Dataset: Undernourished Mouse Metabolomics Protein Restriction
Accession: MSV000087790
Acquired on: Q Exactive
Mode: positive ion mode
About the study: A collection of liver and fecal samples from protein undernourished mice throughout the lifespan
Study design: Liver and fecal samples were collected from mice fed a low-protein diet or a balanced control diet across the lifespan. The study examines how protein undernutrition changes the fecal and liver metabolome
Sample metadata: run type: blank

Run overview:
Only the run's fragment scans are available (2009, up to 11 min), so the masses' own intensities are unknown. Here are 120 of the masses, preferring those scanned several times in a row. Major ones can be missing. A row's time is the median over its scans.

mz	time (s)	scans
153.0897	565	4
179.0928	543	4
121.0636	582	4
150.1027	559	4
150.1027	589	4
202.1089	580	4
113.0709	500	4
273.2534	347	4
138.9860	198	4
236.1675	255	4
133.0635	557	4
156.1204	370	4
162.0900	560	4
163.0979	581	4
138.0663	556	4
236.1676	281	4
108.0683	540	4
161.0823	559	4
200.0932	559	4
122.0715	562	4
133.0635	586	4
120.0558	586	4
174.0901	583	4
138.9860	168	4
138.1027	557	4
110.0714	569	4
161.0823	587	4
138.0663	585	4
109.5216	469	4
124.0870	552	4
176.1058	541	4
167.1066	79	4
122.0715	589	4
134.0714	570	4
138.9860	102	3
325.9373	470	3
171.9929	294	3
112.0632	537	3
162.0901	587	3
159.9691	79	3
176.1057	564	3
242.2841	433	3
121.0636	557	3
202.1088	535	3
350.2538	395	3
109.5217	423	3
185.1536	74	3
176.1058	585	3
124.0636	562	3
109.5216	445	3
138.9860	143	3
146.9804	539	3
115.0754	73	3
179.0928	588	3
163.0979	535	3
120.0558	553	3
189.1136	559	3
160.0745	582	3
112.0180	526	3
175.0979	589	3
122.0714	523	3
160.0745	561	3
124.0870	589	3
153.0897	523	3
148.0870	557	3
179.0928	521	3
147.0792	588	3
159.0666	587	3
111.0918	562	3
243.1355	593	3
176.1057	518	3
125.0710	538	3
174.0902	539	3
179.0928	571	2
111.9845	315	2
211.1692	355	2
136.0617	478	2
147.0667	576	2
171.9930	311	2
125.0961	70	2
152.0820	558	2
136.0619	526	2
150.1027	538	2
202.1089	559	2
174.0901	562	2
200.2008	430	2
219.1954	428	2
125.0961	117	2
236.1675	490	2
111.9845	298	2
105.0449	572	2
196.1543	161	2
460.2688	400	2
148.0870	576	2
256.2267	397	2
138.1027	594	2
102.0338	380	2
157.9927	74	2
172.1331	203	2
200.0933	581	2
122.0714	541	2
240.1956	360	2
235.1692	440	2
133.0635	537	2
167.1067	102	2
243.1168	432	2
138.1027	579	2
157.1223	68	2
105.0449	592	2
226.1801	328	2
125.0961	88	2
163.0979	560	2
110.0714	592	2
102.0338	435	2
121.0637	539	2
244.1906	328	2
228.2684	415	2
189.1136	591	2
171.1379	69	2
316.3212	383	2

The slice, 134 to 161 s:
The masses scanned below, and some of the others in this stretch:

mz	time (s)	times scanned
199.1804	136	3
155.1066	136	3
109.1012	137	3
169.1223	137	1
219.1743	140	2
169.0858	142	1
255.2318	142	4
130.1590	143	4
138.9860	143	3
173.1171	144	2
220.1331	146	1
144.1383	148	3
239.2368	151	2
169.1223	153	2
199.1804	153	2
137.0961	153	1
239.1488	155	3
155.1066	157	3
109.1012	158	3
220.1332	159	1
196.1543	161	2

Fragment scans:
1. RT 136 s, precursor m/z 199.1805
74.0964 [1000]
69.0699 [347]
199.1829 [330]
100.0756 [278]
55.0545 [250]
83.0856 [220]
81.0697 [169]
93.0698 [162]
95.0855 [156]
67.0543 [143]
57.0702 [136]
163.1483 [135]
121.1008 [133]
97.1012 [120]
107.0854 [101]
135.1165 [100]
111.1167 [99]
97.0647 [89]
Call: Likely formula C11H22N2O ([M+H]+, ion C11H23N2O+). Estimated probability 0.93. Class: Organic carbonic acids and derivatives.
Possible structures for C11H22N2O [M+H]+ (probability):
3-cyclohexyl-1,1-diethylurea, CCN(CC)C(=O)NC1CCCCC1, p=32%
something else, p=68%

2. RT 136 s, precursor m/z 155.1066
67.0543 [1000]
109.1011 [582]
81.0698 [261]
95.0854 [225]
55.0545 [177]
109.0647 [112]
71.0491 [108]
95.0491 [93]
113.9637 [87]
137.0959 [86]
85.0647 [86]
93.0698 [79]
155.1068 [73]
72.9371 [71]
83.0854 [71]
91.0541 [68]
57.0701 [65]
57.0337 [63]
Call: Ion formula C9H15O2+; adduct and structure open. Estimated probability 1.00.

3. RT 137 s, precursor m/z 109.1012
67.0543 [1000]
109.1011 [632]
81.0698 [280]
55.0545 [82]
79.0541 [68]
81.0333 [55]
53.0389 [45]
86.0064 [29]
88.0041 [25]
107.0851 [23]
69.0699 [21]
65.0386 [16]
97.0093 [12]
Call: Ion formula C8H13+; adduct and structure open. Estimated probability 1.00.

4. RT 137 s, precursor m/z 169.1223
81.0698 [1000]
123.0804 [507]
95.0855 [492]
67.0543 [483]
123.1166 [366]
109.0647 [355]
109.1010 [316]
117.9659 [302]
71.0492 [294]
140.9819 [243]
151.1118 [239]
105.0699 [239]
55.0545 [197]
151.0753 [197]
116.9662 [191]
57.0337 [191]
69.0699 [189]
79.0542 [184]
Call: Ion formula C10H17O2+; adduct and structure open. Estimated probability 1.00.

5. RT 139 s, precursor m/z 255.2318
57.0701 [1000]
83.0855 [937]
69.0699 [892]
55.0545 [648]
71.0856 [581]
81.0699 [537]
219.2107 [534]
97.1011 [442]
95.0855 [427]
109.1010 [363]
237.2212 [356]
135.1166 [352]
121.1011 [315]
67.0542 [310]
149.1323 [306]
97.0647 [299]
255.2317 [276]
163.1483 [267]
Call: Ion formula C16H31O2+; adduct and structure open. Estimated probability 1.00. Class: Fatty Acyls.

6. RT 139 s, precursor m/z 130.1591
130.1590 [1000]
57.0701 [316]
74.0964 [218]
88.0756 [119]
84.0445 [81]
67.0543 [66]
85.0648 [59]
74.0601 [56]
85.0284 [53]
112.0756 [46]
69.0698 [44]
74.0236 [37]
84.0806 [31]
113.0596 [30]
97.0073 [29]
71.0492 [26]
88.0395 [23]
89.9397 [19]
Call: Ion formula C8H20N+; adduct and structure open. Estimated probability 0.99. Class: Organonitrogen compounds.

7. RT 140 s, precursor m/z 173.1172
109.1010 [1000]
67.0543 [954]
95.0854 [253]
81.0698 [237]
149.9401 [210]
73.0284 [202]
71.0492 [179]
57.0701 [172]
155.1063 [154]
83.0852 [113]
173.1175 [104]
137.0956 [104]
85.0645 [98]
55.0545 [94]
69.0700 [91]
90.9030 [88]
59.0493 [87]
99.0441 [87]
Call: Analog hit: FA 9:2 | [M+H]+ | delta +18.0106 | +H2O. 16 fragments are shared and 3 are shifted. Ion formula C9H17O3+. The formula is firmer than the structure.

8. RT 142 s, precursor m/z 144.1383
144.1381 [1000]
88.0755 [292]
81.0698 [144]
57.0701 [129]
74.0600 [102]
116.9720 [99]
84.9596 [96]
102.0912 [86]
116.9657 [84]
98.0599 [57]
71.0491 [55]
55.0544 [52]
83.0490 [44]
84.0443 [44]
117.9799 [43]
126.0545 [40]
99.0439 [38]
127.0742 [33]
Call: Likely formula C8H17NO ([M+H]+, ion C8H18NO+). Estimated probability 0.97.
Possible structures for C8H17NO [M+H]+ (probability):
Octanamide, CCCCCCCC(N)=O, p=39%
6-methylheptanamide, CC(C)CCCCC(N)=O, p=3%
something else, p=58%

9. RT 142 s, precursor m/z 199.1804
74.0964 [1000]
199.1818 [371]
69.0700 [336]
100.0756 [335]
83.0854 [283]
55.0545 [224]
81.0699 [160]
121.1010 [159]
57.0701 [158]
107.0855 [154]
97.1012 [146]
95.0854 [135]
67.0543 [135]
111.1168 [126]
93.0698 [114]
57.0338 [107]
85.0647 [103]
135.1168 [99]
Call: Likely formula C11H22N2O ([M+H]+, ion C11H23N2O+). Estimated probability 0.94. Class: Organic carbonic acids and derivatives.
Possible structures for C11H22N2O [M+H]+ (probability):
3-cyclohexyl-1,1-diethylurea, CCN(CC)C(=O)NC1CCCCC1, p=32%
something else, p=68%

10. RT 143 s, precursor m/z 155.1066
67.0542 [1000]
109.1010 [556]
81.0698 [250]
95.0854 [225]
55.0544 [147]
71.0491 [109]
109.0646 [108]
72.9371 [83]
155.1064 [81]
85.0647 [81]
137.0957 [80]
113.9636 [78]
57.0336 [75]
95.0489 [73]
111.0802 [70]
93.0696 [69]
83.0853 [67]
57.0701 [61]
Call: Ion formula C9H15O2+; adduct and structure open. Estimated probability 1.00.

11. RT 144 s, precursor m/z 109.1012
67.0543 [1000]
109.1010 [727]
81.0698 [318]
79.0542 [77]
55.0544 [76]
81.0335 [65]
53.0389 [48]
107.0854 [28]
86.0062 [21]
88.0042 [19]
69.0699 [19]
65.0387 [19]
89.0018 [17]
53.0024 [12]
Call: Ion formula C8H13+; adduct and structure open. Estimated probability 1.00.

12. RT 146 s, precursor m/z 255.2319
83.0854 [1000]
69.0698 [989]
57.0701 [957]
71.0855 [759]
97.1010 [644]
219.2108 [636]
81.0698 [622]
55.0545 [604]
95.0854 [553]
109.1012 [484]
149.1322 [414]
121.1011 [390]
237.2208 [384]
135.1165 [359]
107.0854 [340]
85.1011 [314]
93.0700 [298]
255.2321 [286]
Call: Ion formula C16H31O2+; adduct and structure open. Estimated probability 1.00. Class: Fatty Acyls.

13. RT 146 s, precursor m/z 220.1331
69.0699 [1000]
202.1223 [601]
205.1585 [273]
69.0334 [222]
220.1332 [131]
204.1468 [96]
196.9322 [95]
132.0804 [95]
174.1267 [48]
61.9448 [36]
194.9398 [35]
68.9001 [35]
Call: Ion formula C13H18NO2+; adduct and structure open. Estimated probability 0.90.

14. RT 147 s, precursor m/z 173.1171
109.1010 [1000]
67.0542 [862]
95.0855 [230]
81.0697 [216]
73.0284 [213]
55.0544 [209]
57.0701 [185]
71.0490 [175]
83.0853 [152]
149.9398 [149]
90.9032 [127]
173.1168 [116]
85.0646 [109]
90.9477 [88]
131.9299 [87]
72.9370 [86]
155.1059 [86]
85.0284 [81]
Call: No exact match. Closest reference: FA 9:2 ([M+H]+ 155.1067), shifted by +18.0106 (+H2O). (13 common, 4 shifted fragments) Ion formula C9H17O3+. The link is tentative.

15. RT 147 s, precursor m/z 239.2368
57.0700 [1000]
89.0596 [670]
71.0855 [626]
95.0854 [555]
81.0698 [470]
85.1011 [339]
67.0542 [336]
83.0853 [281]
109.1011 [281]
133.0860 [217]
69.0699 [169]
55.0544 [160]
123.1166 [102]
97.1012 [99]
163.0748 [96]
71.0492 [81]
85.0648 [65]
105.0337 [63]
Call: Ion formula C16H31O+; adduct and structure open. Estimated probability 1.00. Class: Fatty Acyls.

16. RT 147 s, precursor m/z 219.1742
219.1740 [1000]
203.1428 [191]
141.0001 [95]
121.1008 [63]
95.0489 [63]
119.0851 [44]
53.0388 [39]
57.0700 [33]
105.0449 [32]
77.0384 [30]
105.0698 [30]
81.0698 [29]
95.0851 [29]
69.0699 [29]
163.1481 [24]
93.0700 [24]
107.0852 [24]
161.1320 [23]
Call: Ion formula C15H23O+; adduct and structure open. Estimated probability 1.00.
Possible structures (probability):
3,5-Di-tert-butyl-4-hydroxybenzyl alcohol, CC(C)(C)c1cc(CO)cc(C(C)(C)C)c1O as [M+H-H2O]+, p=19%
Muurolladie-3-One, CC1=CC2C(CC1=O)C(C)=CCC2C(C)C as [M+H]+, p=4%
something else, p=77%

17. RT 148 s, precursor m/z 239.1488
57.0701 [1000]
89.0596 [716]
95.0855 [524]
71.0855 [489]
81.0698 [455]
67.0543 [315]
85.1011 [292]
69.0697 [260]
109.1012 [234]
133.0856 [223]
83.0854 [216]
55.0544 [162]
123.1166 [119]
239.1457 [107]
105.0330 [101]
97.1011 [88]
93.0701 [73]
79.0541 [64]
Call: Ion formula C10H23O6+; adduct and structure open. Estimated probability 0.98.

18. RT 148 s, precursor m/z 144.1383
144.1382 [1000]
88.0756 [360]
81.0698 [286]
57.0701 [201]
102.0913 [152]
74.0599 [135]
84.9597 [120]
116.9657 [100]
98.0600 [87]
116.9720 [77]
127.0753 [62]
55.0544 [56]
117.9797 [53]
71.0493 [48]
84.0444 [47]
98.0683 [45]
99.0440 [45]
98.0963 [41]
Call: Likely formula C8H17NO ([M+H]+, ion C8H18NO+). Estimated probability 0.97.
Possible structures for C8H17NO [M+H]+ (probability):
Octanamide, CCCCCCCC(N)=O, p=39%
6-methylheptanamide, CC(C)CCCCC(N)=O, p=3%
something else, p=58%

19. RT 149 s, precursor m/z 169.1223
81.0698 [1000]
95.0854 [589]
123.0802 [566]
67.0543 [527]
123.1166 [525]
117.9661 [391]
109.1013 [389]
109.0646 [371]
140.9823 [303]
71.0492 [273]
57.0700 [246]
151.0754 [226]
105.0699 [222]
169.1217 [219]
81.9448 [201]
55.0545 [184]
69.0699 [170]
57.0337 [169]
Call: Ion formula C10H17O2+; adduct and structure open. Estimated probability 1.00.

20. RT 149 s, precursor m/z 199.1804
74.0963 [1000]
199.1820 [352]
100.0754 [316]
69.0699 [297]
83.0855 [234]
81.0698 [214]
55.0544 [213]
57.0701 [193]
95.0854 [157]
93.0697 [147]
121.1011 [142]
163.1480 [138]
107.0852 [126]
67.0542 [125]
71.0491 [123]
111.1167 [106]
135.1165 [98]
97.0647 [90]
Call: Likely formula C11H22N2O ([M+H]+, ion C11H23N2O+). Estimated probability 0.93. Class: Organic carbonic acids and derivatives.
Possible structures for C11H22N2O [M+H]+ (probability):
3-cyclohexyl-1,1-diethylurea, CCN(CC)C(=O)NC1CCCCC1, p=32%
something else, p=68%

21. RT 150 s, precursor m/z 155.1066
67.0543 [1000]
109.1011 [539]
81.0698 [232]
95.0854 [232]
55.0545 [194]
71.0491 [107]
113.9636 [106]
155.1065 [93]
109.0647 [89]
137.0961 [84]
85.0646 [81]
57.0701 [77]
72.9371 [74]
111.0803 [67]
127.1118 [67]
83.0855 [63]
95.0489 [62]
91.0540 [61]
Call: Likely formula C9H14O2 ([M+H]+, ion C9H15O2+). Estimated probability 0.84.

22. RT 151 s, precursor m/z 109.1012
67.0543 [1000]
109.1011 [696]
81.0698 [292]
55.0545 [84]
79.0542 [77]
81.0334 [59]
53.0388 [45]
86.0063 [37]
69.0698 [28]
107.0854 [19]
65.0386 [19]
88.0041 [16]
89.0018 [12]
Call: Ion formula C8H13+; adduct and structure open. Estimated probability 1.00.

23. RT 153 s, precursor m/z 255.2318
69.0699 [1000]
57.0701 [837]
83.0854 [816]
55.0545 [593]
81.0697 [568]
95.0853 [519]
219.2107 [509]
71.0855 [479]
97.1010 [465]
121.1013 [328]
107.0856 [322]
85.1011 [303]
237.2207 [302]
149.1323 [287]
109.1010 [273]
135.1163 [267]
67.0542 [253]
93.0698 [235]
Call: Ion formula C16H31O2+; adduct and structure open. Estimated probability 1.00.

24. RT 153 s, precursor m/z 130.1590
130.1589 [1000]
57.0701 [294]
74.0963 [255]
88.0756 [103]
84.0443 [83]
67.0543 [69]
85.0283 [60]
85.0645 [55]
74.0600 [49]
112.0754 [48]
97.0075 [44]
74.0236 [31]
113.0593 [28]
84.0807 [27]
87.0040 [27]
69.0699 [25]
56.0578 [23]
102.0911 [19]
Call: Ion formula C8H20N+; adduct and structure open. Estimated probability 1.00. Class: Organonitrogen compounds.

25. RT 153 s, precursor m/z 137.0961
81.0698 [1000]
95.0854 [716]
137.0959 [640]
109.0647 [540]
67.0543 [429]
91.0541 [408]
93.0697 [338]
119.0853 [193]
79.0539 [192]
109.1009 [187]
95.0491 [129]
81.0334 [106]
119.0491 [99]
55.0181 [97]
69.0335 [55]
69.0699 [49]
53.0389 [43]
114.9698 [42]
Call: Ion formula C9H13O+; adduct and structure open. Estimated probability 1.00.

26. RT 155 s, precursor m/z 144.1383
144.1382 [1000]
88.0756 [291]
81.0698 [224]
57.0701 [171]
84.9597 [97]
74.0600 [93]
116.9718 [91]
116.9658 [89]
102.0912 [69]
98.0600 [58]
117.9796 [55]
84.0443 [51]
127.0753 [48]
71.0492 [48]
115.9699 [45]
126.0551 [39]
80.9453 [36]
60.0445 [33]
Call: Likely formula C8H17NO ([M+H]+, ion C8H18NO+). Estimated probability 0.98.
Possible structures for C8H17NO [M+H]+ (probability):
Octanamide, CCCCCCCC(N)=O, p=39%
6-methylheptanamide, CC(C)CCCCC(N)=O, p=3%
something else, p=58%

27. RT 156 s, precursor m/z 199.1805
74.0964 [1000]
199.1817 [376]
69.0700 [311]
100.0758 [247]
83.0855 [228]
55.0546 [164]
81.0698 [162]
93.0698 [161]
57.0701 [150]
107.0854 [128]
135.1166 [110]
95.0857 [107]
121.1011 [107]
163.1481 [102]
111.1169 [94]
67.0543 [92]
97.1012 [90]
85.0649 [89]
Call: Likely formula C11H22N2O ([M+H]+, ion C11H23N2O+). Estimated probability 0.93. Class: Organic carbonic acids and derivatives.
Possible structures for C11H22N2O [M+H]+ (probability):
3-cyclohexyl-1,1-diethylurea, CCN(CC)C(=O)NC1CCCCC1, p=32%
something else, p=68%

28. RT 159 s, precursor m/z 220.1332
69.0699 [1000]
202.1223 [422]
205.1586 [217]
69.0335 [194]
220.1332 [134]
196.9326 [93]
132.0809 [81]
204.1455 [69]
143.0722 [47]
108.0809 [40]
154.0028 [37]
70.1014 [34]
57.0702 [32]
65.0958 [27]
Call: Ion formula C13H18NO2+; adduct and structure open. Estimated probability 0.90.

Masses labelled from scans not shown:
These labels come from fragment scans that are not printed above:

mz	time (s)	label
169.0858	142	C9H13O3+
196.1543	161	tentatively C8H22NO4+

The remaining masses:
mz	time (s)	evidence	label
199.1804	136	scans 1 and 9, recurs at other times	probably C11H22N2O [M+H]+ (perhaps background, or a peak's tail)
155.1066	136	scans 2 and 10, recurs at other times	C9H15O2+ (perhaps background, or a peak's tail)
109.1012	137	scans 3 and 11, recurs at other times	C8H13+ (perhaps background, or a peak's tail)
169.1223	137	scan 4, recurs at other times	C10H17O2+ (perhaps background, or a peak's tail)
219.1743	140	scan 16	C15H23O+
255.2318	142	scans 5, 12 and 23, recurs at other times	C16H31O2+ (perhaps background, or a peak's tail)
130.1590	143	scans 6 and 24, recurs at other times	C8H20N+ (perhaps background, or a peak's tail)
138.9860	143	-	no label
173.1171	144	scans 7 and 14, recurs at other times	C9H17O3+ (perhaps background, or a peak's tail)
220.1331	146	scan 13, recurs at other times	C13H18NO2+ (perhaps background, or a peak's tail)
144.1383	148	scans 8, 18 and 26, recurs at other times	probably C8H17NO [M+H]+ (perhaps background, or a peak's tail)
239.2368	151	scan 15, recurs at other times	C16H31O+ (perhaps background, or a peak's tail)
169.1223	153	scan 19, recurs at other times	C10H17O2+ (perhaps background, or a peak's tail)
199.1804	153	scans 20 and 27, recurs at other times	probably C11H22N2O [M+H]+ (perhaps background, or a peak's tail)
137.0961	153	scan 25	C9H13O+
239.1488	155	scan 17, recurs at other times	C10H23O6+ (perhaps background, or a peak's tail)
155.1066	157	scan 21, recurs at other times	probably C9H14O2 [M+H]+ (perhaps background, or a peak's tail)
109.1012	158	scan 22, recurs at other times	C8H13+ (perhaps background, or a peak's tail)
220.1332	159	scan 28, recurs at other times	C13H18NO2+ (perhaps background, or a peak's tail)